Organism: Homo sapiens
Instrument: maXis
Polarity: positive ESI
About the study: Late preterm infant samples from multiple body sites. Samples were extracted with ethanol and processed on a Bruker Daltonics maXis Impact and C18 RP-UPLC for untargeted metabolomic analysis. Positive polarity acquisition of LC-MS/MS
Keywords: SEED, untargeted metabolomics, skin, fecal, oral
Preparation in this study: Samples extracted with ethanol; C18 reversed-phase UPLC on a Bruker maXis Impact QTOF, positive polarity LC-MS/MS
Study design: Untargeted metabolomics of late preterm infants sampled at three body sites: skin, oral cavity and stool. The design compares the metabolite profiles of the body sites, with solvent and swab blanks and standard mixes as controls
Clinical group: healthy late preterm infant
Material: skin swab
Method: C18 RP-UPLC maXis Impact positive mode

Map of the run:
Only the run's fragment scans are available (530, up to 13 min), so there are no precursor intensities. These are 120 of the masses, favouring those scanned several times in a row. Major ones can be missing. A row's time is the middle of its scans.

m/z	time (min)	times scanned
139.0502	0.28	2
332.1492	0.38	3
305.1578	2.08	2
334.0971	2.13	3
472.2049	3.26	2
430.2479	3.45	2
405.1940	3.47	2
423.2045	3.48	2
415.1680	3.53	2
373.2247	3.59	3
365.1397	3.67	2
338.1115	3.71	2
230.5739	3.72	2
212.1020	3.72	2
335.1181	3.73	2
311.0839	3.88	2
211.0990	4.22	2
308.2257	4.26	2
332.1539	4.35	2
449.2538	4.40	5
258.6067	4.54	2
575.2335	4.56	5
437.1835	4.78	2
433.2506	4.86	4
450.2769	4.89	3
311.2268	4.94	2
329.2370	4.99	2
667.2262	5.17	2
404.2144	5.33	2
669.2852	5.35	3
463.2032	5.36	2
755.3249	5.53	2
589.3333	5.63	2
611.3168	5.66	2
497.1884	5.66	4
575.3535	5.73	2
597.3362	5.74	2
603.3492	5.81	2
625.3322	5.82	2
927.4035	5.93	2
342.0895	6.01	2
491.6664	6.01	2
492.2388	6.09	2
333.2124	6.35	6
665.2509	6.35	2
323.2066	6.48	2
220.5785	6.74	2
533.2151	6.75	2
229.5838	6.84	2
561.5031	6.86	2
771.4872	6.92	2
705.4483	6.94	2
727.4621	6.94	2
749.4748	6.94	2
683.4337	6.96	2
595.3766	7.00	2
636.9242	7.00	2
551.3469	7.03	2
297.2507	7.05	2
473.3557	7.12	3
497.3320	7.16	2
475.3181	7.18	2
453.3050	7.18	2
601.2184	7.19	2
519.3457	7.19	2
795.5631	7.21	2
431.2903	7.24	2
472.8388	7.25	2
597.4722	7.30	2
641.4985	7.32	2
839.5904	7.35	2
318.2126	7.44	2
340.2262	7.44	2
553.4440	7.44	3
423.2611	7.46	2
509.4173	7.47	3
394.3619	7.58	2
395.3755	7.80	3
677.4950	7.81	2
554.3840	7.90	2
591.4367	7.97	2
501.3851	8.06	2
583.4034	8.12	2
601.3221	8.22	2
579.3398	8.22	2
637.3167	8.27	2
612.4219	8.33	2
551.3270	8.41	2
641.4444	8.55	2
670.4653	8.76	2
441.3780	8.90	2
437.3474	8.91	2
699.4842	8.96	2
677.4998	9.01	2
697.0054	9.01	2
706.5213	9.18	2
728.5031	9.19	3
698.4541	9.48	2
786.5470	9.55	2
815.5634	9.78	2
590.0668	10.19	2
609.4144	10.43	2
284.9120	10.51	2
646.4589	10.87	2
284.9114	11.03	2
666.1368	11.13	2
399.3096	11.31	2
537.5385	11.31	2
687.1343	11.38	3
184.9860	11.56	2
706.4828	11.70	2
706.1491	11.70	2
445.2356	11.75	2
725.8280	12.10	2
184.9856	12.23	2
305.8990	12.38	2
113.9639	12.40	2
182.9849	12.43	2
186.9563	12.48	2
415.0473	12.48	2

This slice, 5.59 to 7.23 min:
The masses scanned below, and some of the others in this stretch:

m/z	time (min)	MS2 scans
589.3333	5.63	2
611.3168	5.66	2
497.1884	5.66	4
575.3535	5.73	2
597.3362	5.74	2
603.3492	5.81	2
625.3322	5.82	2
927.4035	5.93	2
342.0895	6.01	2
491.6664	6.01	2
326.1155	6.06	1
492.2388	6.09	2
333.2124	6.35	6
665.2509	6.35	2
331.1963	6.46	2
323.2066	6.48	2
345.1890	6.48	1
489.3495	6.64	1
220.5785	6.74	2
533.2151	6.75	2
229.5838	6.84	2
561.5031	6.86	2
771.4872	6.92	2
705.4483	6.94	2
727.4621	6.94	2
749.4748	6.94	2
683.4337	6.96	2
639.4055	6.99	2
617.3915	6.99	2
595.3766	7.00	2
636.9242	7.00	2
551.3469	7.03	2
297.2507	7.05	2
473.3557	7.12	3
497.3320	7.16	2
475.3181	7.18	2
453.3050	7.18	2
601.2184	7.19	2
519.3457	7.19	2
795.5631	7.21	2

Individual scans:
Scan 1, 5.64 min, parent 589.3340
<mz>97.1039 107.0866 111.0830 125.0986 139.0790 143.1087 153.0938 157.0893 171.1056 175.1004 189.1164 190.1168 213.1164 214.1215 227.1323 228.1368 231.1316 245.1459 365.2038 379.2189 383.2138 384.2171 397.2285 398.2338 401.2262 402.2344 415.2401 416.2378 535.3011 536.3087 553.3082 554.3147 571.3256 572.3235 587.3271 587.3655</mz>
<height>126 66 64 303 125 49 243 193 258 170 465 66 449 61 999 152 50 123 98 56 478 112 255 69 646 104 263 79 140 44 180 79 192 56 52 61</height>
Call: Neutral losses: H2O to 571.3256, 3 H2O to 535.3011. Small ions: 107.0866 C8H11+. Ranked ion formulas (unconfirmed): C38H42FN4O+ 0.09.

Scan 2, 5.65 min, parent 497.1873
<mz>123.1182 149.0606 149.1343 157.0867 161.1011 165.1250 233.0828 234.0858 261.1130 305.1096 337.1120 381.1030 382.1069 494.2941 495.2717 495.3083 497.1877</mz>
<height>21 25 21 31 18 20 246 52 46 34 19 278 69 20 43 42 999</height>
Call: Small ions: 149.1343 C11H17+, 123.1182 C9H15+.

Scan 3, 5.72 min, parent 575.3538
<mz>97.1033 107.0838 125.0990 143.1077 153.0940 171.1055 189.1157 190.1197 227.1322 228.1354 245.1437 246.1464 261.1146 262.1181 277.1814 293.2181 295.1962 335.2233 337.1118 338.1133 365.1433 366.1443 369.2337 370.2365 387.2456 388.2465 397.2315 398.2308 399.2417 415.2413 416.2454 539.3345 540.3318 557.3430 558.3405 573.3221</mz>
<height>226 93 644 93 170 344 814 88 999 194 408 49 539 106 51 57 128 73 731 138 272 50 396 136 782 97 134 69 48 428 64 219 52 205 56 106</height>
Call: Ion formula probably C28H51N2O10+. The call may need more than this one scan. Confidence 0.56.
Assigned peaks:
- 107.0838: C8H11+
- 143.1077: C8H15O2+
- 261.1146: C15H17O4+
- 277.1814: C17H25O3+
- 335.2233: C20H31O4+
- 337.1118: C13H21O10+
- 365.1433: C15H25O10+
- 387.2456: C19H35N2O6+
- 397.2315: C20H33N2O6+
- 399.2417: C21H35O7+
- 539.3345: C28H47N2O8+
- 557.3430: C28H49N2O9+

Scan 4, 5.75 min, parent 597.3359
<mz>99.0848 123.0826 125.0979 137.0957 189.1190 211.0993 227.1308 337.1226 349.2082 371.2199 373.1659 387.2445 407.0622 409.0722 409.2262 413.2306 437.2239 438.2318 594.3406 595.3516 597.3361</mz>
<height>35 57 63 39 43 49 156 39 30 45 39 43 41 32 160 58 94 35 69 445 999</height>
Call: Small ions: 125.0979 C8H13O+, 123.0826 C8H11O+.

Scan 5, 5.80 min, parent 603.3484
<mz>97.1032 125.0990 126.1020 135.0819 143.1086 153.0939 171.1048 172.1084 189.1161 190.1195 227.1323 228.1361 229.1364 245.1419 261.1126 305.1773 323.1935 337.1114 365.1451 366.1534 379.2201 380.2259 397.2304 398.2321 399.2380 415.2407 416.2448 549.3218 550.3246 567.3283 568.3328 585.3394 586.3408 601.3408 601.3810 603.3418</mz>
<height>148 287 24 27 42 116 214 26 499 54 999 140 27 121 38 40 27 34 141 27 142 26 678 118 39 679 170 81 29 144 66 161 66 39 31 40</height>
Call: Neutral losses: H2O to 585.3394, 2 H2O to 567.3283. Small ions: 97.1032 C7H13+.

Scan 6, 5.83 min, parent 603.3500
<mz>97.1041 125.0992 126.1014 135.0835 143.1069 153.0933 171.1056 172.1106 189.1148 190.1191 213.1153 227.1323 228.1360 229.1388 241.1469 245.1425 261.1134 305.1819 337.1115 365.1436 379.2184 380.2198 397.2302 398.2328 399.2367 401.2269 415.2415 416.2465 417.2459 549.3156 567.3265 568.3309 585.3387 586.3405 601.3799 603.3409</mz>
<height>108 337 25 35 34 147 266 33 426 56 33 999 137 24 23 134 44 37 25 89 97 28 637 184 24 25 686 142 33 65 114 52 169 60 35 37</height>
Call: Neutral losses: H2O to 585.3387, 2 H2O to 567.3265.

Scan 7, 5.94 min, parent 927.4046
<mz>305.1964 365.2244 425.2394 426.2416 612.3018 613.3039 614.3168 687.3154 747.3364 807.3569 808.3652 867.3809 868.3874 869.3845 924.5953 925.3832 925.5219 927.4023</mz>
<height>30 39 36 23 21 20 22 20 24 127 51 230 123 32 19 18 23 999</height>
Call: Neutral losses: C2H4O2 to 867.3809, C6H12O6 to 747.3364.

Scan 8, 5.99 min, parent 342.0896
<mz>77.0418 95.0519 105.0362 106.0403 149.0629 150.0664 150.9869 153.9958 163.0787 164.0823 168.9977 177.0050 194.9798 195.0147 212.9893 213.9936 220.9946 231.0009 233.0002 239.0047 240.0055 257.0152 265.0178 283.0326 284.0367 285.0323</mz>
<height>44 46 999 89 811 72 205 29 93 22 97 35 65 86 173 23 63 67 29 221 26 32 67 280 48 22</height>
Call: Ranked ion formulas (unconfirmed): C17H16N3O3S+ 0.25.

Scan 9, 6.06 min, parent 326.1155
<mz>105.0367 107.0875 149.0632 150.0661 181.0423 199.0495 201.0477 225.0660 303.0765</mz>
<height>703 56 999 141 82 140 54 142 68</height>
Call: Small ions: 107.0875 C8H11+. Ranked ion formulas (unconfirmed): C14H20N3O4S+ 0.11.

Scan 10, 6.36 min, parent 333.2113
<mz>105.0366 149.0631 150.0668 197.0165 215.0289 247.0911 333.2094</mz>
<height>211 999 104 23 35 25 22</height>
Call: Ranked ion formulas (unconfirmed): C17H33O4S+ 0.39.

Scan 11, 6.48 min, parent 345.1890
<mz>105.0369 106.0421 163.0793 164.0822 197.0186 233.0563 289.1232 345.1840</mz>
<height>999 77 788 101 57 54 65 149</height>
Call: Ranked ion formulas (unconfirmed): C21H29O2S+ 0.14.

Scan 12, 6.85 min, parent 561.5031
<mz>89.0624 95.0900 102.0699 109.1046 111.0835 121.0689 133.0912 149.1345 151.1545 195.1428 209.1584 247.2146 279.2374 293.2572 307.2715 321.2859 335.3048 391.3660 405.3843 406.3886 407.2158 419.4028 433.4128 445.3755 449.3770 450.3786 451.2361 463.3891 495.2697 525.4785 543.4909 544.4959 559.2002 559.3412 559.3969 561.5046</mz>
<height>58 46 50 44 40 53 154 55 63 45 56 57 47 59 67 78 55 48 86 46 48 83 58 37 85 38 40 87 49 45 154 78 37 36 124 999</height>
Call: Neutral losses: H2O to 543.4909, 2 H2O to 525.4785. Small ions: 149.1345 C11H17+.

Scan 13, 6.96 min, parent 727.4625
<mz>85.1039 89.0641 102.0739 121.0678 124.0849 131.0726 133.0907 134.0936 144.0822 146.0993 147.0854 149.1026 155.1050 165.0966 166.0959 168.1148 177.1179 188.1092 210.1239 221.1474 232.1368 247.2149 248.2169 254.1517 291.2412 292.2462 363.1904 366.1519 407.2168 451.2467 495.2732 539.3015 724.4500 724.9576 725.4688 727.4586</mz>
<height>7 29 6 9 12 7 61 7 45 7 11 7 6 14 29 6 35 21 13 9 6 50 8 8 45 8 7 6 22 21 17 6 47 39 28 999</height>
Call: Ion formula probably C37H68NaO12+. Another ion of the same compound would help confirm this.

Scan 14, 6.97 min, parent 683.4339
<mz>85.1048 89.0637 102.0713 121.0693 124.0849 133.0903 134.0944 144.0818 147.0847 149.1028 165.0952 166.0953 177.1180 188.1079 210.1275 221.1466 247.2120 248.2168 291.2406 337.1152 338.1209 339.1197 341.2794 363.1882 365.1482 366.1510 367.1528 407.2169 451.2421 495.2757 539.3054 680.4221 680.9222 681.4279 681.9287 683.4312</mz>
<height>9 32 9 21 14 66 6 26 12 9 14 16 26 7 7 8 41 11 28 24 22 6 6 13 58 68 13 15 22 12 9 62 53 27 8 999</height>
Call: Ion formula probably C35H64NaO11+. A better scan would help confirm this.

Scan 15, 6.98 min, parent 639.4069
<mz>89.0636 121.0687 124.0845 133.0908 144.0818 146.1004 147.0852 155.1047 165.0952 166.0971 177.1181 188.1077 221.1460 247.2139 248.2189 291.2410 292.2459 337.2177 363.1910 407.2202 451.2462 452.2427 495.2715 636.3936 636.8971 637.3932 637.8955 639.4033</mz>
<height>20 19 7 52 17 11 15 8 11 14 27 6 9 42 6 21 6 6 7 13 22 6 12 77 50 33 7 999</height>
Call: Ion formula probably C33H60NaO10+. A better scan would help confirm this.

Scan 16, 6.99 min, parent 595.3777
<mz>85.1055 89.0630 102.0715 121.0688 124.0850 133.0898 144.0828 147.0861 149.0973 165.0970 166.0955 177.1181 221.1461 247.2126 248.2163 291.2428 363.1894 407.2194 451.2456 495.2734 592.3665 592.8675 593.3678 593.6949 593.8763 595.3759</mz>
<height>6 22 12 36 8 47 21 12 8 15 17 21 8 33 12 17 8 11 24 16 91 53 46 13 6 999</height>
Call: Ion formula probably C31H56NaO9+. A better scan would help confirm this.

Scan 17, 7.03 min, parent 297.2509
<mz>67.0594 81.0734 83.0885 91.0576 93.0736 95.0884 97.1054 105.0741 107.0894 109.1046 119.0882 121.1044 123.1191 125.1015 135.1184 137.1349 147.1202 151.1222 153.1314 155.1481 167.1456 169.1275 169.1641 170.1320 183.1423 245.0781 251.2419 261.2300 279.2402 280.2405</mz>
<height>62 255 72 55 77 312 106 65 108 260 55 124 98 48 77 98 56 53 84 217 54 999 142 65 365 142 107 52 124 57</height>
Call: Neutral losses: H2O to 279.2402.

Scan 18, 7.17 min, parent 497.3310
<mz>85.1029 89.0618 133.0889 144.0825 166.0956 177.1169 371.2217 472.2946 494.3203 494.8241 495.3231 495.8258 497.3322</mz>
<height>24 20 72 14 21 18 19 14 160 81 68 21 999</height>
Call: Small ions: 89.0618 C4H9O2+, 85.1029 C6H13+.

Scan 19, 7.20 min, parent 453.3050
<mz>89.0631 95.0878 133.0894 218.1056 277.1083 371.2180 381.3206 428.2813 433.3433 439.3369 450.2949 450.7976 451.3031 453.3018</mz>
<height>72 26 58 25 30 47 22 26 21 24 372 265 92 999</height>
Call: Ion formula probably C22H45O9+. The call may need more than this one scan.

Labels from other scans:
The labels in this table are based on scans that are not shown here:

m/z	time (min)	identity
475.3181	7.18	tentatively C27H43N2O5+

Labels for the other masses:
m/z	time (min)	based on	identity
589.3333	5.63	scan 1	no label
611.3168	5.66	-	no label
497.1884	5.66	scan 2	no label
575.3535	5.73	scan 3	tentatively C28H51N2O10+
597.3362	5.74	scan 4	no label
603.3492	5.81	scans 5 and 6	no label
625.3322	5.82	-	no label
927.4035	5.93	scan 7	no label
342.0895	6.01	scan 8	no label
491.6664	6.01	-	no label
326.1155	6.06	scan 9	no label
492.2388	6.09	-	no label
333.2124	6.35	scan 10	no label
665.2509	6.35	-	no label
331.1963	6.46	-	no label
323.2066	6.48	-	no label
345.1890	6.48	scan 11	no label
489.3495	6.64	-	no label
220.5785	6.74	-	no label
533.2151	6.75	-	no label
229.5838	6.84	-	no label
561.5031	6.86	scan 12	no label
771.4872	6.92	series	probably a PEG-type polymer or detergent, one of a series with steps of C2H4O
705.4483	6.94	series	probably a PEG-type polymer or detergent, one of a series with steps of C2H4O
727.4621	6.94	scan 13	tentatively C37H68NaO12+, in a PEG-type series, so probably a contaminant
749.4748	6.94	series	probably a PEG-type polymer or detergent, one of a series with steps of C2H4O
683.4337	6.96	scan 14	tentatively C35H64NaO11+, in a PEG-type series, so probably a contaminant
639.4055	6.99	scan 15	tentatively C33H60NaO10+, in a PEG-type series, so probably a contaminant
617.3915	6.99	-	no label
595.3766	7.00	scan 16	tentatively C31H56NaO9+, in a PEG-type series, so probably a contaminant
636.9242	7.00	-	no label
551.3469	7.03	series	probably a PEG-type polymer or detergent, one of a series with steps of C2H4O
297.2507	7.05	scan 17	no label
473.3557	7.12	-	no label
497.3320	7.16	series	probably a PEG-type polymer or detergent, one of a series with steps of C2H4O
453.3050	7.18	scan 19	tentatively C22H45O9+, in a PEG-type series, so probably a contaminant
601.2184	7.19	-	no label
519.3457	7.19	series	probably a PEG-type polymer or detergent, one of a series with steps of C2H4O
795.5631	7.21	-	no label